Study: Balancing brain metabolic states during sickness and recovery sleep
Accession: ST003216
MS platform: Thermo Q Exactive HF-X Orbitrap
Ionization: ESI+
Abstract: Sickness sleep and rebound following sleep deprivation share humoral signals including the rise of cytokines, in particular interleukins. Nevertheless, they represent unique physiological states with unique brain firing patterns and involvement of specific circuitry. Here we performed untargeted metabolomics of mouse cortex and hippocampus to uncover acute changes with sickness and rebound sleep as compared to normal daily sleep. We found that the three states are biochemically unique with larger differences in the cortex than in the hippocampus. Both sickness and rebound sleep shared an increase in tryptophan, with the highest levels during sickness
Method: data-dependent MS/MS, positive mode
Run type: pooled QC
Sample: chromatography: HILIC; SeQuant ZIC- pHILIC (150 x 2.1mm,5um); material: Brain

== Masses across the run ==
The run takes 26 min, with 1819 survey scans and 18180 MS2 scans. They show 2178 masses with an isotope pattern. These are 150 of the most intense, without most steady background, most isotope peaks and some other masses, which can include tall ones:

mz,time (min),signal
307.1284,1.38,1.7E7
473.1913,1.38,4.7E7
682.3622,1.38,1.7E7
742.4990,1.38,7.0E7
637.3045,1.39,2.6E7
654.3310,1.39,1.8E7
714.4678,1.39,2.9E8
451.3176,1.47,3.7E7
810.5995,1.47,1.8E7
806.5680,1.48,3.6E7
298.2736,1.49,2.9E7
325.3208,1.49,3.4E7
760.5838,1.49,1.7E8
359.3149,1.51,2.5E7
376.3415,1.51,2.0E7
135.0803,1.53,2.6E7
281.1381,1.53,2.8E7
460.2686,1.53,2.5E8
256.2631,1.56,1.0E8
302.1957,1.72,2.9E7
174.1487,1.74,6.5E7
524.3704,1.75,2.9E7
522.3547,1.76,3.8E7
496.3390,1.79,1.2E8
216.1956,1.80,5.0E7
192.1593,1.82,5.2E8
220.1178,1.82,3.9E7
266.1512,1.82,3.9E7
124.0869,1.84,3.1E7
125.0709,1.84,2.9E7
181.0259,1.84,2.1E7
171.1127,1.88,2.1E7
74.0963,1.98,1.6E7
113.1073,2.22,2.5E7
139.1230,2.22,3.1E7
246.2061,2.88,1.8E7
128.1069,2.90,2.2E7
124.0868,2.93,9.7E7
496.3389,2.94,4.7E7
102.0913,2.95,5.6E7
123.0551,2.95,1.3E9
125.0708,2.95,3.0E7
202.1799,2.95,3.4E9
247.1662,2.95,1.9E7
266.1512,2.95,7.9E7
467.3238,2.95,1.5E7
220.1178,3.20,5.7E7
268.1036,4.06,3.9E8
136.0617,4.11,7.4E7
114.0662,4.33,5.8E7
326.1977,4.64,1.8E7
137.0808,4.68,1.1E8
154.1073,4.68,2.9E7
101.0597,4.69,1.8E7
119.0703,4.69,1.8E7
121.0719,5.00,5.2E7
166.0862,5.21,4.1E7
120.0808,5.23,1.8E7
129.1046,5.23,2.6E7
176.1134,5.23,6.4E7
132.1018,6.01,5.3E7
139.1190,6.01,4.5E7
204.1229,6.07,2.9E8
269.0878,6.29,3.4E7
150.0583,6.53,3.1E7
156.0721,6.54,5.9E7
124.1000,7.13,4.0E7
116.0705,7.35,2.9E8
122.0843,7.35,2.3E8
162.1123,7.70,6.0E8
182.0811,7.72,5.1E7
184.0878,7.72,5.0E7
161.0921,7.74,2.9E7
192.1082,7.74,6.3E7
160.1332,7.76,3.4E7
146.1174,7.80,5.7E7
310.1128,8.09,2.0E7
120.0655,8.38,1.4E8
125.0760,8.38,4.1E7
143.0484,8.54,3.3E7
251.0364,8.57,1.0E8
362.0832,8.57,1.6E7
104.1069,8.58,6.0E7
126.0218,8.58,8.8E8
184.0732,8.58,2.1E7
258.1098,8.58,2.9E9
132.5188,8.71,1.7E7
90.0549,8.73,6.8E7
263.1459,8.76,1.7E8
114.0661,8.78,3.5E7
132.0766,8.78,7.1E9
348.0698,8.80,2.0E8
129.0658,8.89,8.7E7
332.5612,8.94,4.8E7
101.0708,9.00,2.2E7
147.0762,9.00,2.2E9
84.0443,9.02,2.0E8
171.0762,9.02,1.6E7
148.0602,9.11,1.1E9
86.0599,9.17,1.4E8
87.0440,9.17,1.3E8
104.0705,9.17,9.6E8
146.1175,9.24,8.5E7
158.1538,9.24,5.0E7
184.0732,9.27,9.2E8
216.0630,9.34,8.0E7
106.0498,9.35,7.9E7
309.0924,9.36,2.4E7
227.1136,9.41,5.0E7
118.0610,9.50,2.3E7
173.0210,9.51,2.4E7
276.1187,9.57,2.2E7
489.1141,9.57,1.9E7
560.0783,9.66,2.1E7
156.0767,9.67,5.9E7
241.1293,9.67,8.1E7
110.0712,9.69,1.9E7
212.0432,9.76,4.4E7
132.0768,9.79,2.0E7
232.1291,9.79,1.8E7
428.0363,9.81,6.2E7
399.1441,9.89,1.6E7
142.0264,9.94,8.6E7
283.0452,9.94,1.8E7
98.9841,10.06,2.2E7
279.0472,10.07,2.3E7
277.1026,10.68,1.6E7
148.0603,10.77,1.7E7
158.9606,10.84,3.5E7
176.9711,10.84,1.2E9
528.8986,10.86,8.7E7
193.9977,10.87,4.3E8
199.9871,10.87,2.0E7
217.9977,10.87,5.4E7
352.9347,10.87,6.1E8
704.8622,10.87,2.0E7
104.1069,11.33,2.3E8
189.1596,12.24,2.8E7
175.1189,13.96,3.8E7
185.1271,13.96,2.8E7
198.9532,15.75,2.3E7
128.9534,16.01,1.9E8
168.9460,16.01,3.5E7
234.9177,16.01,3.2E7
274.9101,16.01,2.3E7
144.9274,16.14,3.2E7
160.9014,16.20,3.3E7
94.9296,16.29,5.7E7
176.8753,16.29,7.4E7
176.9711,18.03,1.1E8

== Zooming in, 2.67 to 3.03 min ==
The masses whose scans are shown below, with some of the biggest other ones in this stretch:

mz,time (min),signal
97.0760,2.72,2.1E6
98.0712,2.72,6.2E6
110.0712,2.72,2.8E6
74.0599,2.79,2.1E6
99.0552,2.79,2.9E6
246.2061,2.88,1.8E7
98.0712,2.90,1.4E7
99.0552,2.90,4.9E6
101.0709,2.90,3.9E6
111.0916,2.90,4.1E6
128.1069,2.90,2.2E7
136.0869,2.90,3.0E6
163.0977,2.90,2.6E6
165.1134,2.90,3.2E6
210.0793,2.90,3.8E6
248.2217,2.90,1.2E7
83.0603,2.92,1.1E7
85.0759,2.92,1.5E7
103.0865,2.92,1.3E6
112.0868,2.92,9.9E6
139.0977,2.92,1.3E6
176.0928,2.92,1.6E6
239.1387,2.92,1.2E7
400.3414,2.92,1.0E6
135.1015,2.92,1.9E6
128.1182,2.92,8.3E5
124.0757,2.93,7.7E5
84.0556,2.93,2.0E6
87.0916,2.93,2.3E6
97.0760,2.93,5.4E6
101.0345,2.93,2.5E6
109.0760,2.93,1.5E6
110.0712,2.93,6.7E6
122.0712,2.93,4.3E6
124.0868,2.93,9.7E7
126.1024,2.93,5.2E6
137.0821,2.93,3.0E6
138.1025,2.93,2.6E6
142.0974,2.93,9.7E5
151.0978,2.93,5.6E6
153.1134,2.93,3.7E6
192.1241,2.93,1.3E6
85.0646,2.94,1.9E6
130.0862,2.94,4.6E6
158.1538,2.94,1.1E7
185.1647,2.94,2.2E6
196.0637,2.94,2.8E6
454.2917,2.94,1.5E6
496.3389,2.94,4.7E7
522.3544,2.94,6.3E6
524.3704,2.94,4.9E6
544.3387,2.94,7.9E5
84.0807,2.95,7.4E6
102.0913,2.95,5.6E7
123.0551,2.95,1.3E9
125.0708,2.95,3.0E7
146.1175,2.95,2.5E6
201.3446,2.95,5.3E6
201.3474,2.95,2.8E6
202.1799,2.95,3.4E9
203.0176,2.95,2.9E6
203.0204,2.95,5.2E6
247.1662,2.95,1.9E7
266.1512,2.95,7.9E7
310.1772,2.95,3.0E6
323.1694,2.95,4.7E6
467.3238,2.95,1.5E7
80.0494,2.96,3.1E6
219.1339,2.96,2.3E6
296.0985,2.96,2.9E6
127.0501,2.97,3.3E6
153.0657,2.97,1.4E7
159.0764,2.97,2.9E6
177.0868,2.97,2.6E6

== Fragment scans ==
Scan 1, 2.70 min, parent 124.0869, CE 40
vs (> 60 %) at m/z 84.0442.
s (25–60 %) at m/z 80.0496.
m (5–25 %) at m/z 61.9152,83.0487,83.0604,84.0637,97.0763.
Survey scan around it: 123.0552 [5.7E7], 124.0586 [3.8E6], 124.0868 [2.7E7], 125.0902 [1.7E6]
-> Best ion formula, uncertain: C6H10N3+. Much of the strong signal is not assigned to this ion.

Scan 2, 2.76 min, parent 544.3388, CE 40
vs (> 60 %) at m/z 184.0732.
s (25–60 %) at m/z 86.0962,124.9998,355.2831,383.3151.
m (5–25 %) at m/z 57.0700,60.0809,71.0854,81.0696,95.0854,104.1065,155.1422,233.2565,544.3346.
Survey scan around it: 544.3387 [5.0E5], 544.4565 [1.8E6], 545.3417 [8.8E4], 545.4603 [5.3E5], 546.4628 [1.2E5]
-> The ion is C26H52NNaO7P+. Another ion of the same compound would help confirm this. (p = 0.97).
Fragment ions: 57.0700 C4H9+; 60.0809 C3H10N+; 71.0854 C5H11+; 81.0696 C6H9+; 86.0962 C5H12N+; 95.0854 C7H11+; 104.1065 C5H14NO+; 155.1422 C10H19O+; 355.2831 C21H39O4+ loss of C5H13NNaO3P; 383.3151 C23H43O4+ loss of C3H9NNaO3P; 544.3346 precursor

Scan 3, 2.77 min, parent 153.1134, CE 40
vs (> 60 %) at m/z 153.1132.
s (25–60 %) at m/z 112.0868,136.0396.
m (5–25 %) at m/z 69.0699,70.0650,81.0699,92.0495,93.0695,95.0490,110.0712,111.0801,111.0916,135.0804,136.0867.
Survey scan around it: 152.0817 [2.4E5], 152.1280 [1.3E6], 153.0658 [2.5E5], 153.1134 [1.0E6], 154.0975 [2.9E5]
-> The ion is C7H13N4+. (p = 0.92).
Fragment ions: 69.0699 C5H9+ loss of C2H4N4; 70.0650 C4H8N+ loss of C3H5N3; 92.0495 C6H6N+ loss of CH7N3; 110.0712 C5H8N3+ loss of C2H5N; 111.0916 C6H11N2+ loss of CH2N2; 112.0868 C5H10N3+ loss of C2H3N; 136.0867 C7H10N3+ loss of NH3; 153.1132 precursor

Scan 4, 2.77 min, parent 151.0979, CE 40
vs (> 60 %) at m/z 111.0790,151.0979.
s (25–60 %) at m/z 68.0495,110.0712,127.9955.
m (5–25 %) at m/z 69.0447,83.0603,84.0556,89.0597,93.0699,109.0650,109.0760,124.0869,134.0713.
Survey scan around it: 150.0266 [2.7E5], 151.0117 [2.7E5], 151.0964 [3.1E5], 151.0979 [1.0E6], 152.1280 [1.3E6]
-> The ion is C7H11N4+. (p = 0.99).
Fragment ions: 68.0495 C4H6N+ loss of C3H5N3; 69.0447 C3H5N2+ loss of C4H6N2; 83.0603 C4H7N2+ loss of C3H4N2; 84.0556 C3H6N3+ loss of C4H5N; 109.0760 C6H9N2+ loss of CH2N2; 110.0712 C5H8N3+ loss of C2H3N; 124.0869 C6H10N3+ loss of HCN; 134.0713 C7H8N3+ loss of NH3; 151.0979 precursor

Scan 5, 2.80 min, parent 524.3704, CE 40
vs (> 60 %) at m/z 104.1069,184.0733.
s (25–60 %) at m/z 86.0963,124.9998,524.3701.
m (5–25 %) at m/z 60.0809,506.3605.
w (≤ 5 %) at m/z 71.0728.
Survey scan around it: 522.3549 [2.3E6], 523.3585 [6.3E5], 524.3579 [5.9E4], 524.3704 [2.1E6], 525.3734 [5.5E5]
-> Lipid: LPC 18:0 (C26H54NO7P, [M+H]+).
Fragment ions: 60.0809 C3H10N+; 86.0963 C5H12N+; 104.1069 C5H14NO+; 124.9998 C2H6O4P+; 184.0733 C5H15NO4P+; 506.3605 C26H53NO6P+ loss of H2O; 524.3701 precursor

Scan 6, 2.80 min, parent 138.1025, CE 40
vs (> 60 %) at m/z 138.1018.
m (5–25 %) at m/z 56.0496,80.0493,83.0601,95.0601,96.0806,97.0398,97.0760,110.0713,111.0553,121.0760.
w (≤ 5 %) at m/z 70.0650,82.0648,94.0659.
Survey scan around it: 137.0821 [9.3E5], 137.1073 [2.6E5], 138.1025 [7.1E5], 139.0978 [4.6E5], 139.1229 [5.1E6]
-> The ion is C7H12N3+. (p = 1.00).
Fragment ions: 56.0496 C3H6N+ loss of C4H6N2; 70.0650 C4H8N+ loss of C3H4N2; 80.0493 C5H6N+ loss of C2H6N2; 82.0648 C5H8N+ loss of C2H4N2; 83.0601 C4H7N2+ loss of C3H5N; 94.0659 C6H8N+ loss of CH4N2; 95.0601 C5H7N2+ loss of C2H5N; 96.0806 C6H10N+ loss of CH2N2; 97.0760 C5H9N2+ loss of C2H3N; 110.0713 C5H8N3+ loss of C2H4; 121.0760 C7H9N2+ loss of NH3; 138.1018 precursor

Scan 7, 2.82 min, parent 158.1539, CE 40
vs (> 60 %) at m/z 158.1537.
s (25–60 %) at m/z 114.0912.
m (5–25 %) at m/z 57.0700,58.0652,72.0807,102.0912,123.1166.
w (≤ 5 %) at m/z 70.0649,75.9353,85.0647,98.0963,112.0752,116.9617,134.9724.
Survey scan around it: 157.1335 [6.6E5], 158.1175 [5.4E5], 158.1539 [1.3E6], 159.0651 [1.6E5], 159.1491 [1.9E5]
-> C9H20NO+; most likely C9H19NO as [M+H]+. No structure assigned. (p = 0.88).
Fragment ions: 57.0700 C4H9+ loss of C5H11NO; 58.0652 C3H8N+ loss of C6H12O; 70.0649 C4H8N+ loss of C5H12O; 72.0807 C4H10N+ loss of C5H10O; 85.0647 C5H9O+ loss of C4H11N; 98.0963 C6H12N+ loss of C3H8O; 102.0912 C5H12NO+ loss of C4H8; 114.0912 C6H12NO+ loss of C3H8; 123.1166 C9H15+ loss of H2O + NH3; 158.1537 precursor

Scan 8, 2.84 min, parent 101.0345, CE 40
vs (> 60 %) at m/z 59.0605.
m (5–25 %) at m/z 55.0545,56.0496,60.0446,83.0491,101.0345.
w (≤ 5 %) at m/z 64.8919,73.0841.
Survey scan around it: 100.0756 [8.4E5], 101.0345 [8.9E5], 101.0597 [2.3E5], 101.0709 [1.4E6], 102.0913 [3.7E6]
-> No formula scored well. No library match. The spectrum may be mixed.

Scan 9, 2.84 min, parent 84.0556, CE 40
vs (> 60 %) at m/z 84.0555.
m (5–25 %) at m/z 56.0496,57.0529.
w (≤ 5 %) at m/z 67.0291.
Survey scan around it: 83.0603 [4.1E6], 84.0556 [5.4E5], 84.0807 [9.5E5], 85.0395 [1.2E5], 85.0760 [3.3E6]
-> Best ion formula, uncertain: C3H6N3+. This scan alone may not settle the call. The spectrum may be mixed.

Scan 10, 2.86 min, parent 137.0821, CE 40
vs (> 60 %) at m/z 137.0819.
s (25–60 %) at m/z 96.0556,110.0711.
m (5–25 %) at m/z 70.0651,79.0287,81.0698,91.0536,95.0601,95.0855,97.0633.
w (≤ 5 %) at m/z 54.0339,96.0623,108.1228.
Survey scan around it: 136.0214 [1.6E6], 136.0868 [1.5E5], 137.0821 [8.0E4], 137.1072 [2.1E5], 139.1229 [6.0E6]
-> The ion is C6H9N4+. (p = 1.00).
Fragment ions: 54.0339 C3H4N+ loss of C3H5N3; 70.0651 C4H8N+ loss of C2HN3; 79.0287 C4H3N2+ loss of C2H6N2; 95.0601 C5H7N2+ loss of CH2N2; 96.0556 C4H6N3+ loss of C2H3N; 110.0711 C5H8N3+ loss of HCN; 137.0819 precursor

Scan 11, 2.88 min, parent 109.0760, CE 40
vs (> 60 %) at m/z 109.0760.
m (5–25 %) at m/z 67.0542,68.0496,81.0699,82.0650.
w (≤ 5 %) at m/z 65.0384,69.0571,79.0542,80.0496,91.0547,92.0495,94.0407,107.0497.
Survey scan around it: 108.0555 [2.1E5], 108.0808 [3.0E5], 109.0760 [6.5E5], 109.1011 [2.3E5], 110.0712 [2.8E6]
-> The ion is C6H9N2+. (p = 1.00).
Fragment ions: 65.0384 C5H5+ loss of CH4N2; 67.0542 C5H7+ loss of CH2N2; 68.0496 C4H6N+ loss of C2H3N; 80.0496 C5H6N+ loss of CH3N; 82.0650 C5H8N+ loss of HCN; 92.0495 C6H6N+ loss of NH3; 109.0760 precursor

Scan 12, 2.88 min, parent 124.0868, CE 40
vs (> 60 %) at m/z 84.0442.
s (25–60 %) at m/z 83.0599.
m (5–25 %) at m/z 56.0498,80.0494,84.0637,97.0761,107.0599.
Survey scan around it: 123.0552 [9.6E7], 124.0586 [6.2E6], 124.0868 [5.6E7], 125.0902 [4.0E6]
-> The ion is C6H10N3+. Much of the strong signal is not assigned to this ion.

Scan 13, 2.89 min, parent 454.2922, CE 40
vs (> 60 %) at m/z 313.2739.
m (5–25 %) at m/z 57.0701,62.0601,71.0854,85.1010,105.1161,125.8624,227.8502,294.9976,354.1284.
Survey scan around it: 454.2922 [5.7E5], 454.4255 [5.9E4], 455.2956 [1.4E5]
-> Level 3: LPE 16:0 | C21H44NO7P | [M+H]+. The spectrum gives chain length, not branching or attachment site.
Fragment ions: 57.0701 C4H9+; 62.0601 C2H8NO+; 71.0854 C5H11+; 85.1010 C6H13+; 313.2739 C19H37O3+ loss of C2H8NO4P

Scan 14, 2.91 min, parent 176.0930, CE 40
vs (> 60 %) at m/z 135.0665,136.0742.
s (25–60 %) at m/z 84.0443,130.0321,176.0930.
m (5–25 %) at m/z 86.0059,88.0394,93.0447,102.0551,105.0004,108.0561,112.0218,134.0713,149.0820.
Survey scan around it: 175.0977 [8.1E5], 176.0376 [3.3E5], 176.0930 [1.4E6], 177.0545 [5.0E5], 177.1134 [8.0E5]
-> Best ion formula, uncertain: C8H10N5+. (p = 0.84).
Fragment ions: 93.0447 C5H5N2+ loss of C3H5N3; 108.0561 C5H6N3+ loss of C3H4N2; 134.0713 C7H8N3+ loss of CH2N2; 135.0665 C6H7N4+ loss of C2H3N; 136.0742 C6H8N4+•; 149.0820 C7H9N4+ loss of HCN; 176.0930 precursor

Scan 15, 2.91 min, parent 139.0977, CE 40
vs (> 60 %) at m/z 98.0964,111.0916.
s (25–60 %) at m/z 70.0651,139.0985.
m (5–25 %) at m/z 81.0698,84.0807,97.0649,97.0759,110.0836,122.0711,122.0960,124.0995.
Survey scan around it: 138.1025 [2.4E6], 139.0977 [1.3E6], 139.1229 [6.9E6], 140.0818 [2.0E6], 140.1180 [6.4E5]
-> C6H11N4+; most likely C6H10N4 as [M+H]+. No structure assigned. The spectrum may be mixed.

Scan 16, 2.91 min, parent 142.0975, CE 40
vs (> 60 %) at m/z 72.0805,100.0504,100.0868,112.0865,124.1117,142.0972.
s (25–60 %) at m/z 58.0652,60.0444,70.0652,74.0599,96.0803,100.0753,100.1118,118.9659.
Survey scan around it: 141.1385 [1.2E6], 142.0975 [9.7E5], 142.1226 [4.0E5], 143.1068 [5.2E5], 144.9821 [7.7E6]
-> C6H12N3O+; most likely C6H11N3O as [M+H]+. No structure assigned. (p = 0.73) The spectrum may be mixed.
Fragment ions: 58.0652 C3H8N+ loss of C3H4N2O; 60.0444 C2H6NO+ loss of C4H6N2; 70.0652 C4H8N+ loss of C2H4N2O; 72.0805 C4H10N+ loss of C2H2N2O; 74.0599 C3H8NO+ loss of C3H4N2; 100.0504 C3H6N3O+ loss of C3H6; 100.0753 C5H10NO+ loss of CH2N2; 100.0868 C4H10N3+ loss of C2H2O; 112.0865 C5H10N3+ loss of CH2O; 142.0972 precursor

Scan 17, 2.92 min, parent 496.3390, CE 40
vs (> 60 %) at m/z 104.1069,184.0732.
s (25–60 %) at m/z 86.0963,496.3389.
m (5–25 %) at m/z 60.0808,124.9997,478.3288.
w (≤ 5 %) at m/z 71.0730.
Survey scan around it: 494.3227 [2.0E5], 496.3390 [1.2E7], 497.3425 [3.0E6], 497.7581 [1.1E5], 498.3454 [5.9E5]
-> lysophosphatidylcholine; LPC 16:0; C24H50NO7P; [M+H]+.
Fragment ions: 60.0808 C3H10N+; 86.0963 C5H12N+; 104.1069 C5H14NO+; 124.9997 C2H6O4P+; 184.0732 C5H15NO4P+; 478.3288 C24H49NO6P+ loss of H2O; 496.3389 precursor

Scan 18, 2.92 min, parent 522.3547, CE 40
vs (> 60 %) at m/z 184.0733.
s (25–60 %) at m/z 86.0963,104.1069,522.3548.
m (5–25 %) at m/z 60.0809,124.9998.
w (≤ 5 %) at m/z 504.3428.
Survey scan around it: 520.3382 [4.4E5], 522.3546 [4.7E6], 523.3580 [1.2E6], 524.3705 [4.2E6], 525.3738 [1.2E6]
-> Lipid: LPC 18:1 (C26H52NO7P, [M+H]+).
Fragment ions: 60.0809 C3H10N+; 86.0963 C5H12N+; 104.1069 C5H14NO+; 124.9998 C2H6O4P+; 184.0733 C5H15NO4P+; 504.3428 C26H51NO6P+ loss of H2O; 522.3548 precursor

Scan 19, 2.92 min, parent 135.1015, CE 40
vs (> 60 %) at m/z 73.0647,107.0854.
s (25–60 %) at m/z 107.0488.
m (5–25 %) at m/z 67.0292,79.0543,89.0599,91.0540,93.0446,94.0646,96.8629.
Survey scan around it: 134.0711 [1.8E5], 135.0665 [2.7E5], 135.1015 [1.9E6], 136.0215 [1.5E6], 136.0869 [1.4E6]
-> C6H15O3+; most likely C6H14O3 as [M+H]+. No structure assigned.

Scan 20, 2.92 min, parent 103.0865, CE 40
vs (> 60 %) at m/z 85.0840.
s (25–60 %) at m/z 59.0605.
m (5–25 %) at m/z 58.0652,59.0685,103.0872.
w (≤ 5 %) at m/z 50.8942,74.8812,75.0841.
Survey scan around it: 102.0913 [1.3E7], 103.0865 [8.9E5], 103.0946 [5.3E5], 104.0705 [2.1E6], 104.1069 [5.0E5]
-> Mass differences fit CH3NO to 58.0652. By mass alone: 59.0605 C2H7N2+, 58.0652 C3H8N+. No formula scored well. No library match.

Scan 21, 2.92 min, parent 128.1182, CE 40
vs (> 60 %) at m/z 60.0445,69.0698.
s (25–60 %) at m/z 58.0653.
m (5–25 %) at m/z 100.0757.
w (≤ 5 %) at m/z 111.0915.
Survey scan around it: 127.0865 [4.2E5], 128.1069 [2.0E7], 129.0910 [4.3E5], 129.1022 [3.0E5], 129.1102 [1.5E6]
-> C6H14N3+; most likely C6H13N3 as [M+H]+. No structure assigned. (p = 0.75) The spectrum may be mixed.
Ranked candidates for C6H13N3 [M+H]+: Galegine, CC(C)=CCNC(=N)N: 0.33; 2-pent-4-enylguanidine, C=CCCCN=C(N)N: 0.07; other: 0.60
Fragment ions: 58.0653 C3H8N+ loss of C3H6N2; 69.0698 C5H9+ loss of CH5N3

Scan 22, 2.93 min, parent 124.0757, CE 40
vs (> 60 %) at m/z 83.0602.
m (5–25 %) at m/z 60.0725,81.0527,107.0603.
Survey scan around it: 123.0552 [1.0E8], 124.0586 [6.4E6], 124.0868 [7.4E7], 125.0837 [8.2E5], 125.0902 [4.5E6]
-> Best ion formula, uncertain: C7H10NO+. May be an in-source fragment. The spectrum may be mixed.

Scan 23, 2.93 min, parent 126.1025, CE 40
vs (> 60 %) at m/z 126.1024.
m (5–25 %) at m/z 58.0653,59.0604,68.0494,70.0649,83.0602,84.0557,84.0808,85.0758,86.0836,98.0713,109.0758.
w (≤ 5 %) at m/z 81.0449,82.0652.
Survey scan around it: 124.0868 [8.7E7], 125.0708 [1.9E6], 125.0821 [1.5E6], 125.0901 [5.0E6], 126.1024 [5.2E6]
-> The ion is C6H12N3+. (p = 1.00).
Fragment ions: 58.0653 C3H8N+ loss of C3H4N2; 59.0604 C2H7N2+ loss of C4H5N; 68.0494 C4H6N+ loss of C2H6N2; 70.0649 C4H8N+ loss of C2H4N2; 81.0449 C4H5N2+ loss of C2H7N; 82.0652 C5H8N+ loss of CH4N2; 83.0602 C4H7N2+ loss of C2H5N; 84.0557 C3H6N3+ loss of C3H6; 84.0808 C5H10N+ loss of CH2N2; 85.0758 C4H9N2+ loss of C2H3N; 98.0713 C4H8N3+ loss of C2H4; 109.0758 C6H9N2+ loss of NH3; 126.1024 precursor

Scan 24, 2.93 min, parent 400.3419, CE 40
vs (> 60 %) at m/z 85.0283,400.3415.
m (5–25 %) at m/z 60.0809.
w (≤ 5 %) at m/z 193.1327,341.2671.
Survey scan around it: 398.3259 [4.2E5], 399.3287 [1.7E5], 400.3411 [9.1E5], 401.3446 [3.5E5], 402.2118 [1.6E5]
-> The ion is C23H46NO4+. (p = 1.00).
Fragment ions: 60.0809 C3H10N+; 85.0283 C4H5O2+; 400.3415 precursor

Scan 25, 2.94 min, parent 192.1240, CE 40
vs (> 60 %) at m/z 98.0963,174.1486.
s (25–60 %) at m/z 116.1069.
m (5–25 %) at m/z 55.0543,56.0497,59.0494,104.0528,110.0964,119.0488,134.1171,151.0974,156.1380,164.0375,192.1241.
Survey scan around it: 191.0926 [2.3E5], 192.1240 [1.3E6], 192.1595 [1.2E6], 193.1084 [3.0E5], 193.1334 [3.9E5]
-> Best ion formula, uncertain: C9H14N5+. The call may need more than this one scan. The spectrum may be mixed.

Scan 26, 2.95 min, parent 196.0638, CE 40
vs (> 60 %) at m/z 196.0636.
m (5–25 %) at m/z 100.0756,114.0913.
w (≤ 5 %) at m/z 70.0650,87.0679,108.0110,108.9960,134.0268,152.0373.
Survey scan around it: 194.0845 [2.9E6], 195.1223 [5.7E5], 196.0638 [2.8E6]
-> Putatively MES (C6H13NO4S, [M+H]+): O=S(=O)(O)CCN1CCOCC1 Stereochemistry is not determined.
Fragment ions: 70.0650 C4H8N+ loss of C2H6O4S; 100.0756 C5H10NO+ methylene-morpholinium; 108.0110 C2H6NO2S+ loss of C4H8O2; 108.9960 C2H5O3S+ loss of C4H9NO; 114.0913 C6H12NO+ from *CCN1CCOCC1; 134.0268 C4H8NO2S+ loss of C2H6O2; 152.0373 C4H10NO3S+ loss of C2H4O; 196.0636 precursor

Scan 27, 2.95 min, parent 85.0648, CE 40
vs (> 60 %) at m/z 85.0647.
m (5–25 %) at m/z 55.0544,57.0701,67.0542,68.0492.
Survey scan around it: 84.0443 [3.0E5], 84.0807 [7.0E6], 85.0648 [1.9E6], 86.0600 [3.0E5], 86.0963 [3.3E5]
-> C5H9O+; most likely C5H8O as [M+H]+. No structure assigned. (p = 0.75).
Ranked candidates for C5H8O [M+H]+: 3-Methyl-2-butenal, CC(C)=CC=O: 0.07; pent-3-en-2-one, CC=CC(C)=O: 0.05; 4-pentenal, C=CCCC=O: 0.03; other: 0.85
Fragment ions: 55.0544 C4H7+ loss of CH2O; 57.0701 C4H9+ loss of CO; 67.0542 C5H7+ loss of H2O; 85.0647 precursor

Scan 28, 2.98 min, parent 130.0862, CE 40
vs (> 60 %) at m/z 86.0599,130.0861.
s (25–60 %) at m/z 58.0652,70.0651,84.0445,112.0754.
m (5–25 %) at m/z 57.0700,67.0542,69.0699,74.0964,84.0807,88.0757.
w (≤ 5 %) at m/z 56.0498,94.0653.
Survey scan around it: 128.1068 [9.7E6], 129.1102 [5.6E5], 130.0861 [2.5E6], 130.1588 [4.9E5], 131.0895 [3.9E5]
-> The ion is C6H12NO2+. (p = 0.99).
Fragment ions: 56.0498 C3H6N+ loss of C3H6O2; 57.0700 C4H9+ loss of C2H3NO2; 58.0652 C3H8N+ loss of C3H4O2; 67.0542 C5H7+ loss of CH5NO2; 69.0699 C5H9+ loss of CH3NO2; 70.0651 C4H8N+ loss of C2H4O2; 74.0964 C4H12N+ loss of C2O2; 84.0445 C4H6NO+ loss of C2H6O; 84.0807 C5H10N+ loss of CH2O2; 86.0599 C4H8NO+ loss of C2H4O; 88.0757 C4H10NO+ loss of C2H2O; 94.0653 C6H8N+ loss of 2 H2O; 112.0754 C6H10NO+ loss of H2O; 130.0861 precursor

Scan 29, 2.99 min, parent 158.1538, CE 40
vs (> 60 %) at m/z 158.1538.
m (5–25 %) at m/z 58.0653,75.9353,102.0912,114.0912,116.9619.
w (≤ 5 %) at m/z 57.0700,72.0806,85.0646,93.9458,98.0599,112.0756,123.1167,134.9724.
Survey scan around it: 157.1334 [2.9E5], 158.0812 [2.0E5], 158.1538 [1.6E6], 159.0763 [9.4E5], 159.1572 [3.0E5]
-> C9H20NO+; most likely C9H19NO as [M+H]+. No structure assigned. (p = 0.87).
Fragment ions: 57.0700 C4H9+ loss of C5H11NO; 58.0653 C3H8N+ loss of C6H12O; 72.0806 C4H10N+ loss of C5H10O; 85.0646 C5H9O+ loss of C4H11N; 102.0912 C5H12NO+ loss of C4H8; 114.0912 C6H12NO+ loss of C3H8; 123.1167 C9H15+ loss of H2O + NH3; 158.1538 precursor

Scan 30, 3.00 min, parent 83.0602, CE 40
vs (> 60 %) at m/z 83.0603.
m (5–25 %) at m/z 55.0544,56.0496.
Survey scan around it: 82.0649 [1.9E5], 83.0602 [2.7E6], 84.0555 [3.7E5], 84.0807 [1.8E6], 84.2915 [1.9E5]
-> This mass peaks at the same time as that of scan 1, whose fragments include this mass, so it may be a piece formed before the scan. Going by this scan only: C4H7N2+; most likely C4H6N2 as [M+H]+. No structure assigned.

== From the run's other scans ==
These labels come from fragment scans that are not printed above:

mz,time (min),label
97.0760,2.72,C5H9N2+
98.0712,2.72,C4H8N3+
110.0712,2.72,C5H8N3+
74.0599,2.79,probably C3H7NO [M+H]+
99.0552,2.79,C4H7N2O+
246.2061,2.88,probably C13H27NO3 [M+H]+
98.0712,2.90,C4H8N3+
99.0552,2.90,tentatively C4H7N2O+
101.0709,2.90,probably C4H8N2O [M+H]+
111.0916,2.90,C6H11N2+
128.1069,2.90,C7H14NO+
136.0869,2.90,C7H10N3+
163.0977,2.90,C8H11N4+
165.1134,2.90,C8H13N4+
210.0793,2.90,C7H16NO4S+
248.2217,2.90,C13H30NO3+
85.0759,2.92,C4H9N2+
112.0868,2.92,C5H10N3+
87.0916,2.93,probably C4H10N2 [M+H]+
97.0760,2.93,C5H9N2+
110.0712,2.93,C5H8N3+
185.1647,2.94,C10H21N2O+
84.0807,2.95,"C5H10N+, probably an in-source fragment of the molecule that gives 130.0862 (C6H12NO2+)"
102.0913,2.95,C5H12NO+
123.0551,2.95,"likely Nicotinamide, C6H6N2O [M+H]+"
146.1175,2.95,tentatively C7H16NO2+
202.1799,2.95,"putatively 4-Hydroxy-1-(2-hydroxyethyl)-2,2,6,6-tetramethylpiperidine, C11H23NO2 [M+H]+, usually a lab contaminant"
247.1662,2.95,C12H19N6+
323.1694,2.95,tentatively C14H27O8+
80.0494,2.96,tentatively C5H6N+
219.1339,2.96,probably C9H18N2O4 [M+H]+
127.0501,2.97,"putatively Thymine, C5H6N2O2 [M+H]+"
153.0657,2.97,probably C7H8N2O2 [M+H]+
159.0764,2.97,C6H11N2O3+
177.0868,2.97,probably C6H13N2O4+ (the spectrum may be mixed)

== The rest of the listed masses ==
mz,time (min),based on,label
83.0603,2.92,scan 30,probably C4H6N2 [M+H]+
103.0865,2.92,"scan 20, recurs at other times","unassigned (perhaps background, or a peak's tail)"
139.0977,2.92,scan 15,probably C6H10N4 [M+H]+ (the spectrum may be mixed)
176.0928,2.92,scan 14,tentatively C8H10N5+
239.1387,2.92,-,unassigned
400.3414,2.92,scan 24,C23H46NO4+
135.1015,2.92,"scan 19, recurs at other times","probably C6H14O3 [M+H]+ (perhaps background, or a peak's tail)"
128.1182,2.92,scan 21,probably C6H13N3 [M+H]+ (the spectrum may be mixed)
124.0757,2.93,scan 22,tentatively C7H10NO+ (the spectrum may be mixed)
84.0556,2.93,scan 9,tentatively C3H6N3+ (the spectrum may be mixed)
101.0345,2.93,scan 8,unassigned
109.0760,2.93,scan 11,C6H9N2+
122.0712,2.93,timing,probably [M+H-NH3]+ of the molecule that gives 139.0977 (C6H10N4)
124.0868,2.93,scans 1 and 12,tentatively C6H10N3+ (the spectrum may be mixed)
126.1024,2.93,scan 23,C6H12N3+
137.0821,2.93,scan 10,C6H9N4+
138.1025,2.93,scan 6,C7H12N3+
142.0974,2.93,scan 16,probably C6H11N3O [M+H]+ (the spectrum may be mixed)
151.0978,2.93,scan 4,C7H11N4+
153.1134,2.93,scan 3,C7H13N4+
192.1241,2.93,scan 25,tentatively C9H14N5+ (the spectrum may be mixed)
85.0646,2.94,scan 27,probably C5H8O [M+H]+
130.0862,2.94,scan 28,C6H12NO2+
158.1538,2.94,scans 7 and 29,probably C9H19NO [M+H]+
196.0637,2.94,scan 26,"putatively MES, C6H13NO4S [M+H]+, usually a lab contaminant"
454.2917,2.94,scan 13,"LPE 16:0, C21H44NO7P [M+H]+"
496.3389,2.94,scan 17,"LPC 16:0, C24H50NO7P [M+H]+"
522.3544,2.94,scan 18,"LPC 18:1, C26H52NO7P [M+H]+"
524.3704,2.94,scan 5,"LPC 18:0, C26H54NO7P [M+H]+"
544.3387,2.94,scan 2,probably C26H52NNaO7P+
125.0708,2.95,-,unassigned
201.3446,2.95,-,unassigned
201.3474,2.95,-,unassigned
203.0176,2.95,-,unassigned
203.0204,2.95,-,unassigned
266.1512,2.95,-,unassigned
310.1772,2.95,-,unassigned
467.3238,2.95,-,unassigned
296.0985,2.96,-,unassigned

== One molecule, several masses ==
- At 2.92 min, 2 masses probably come from one molecule, C6H10N4: 139.0977 [M+H]+ and 122.0712 [M+H-NH3]+.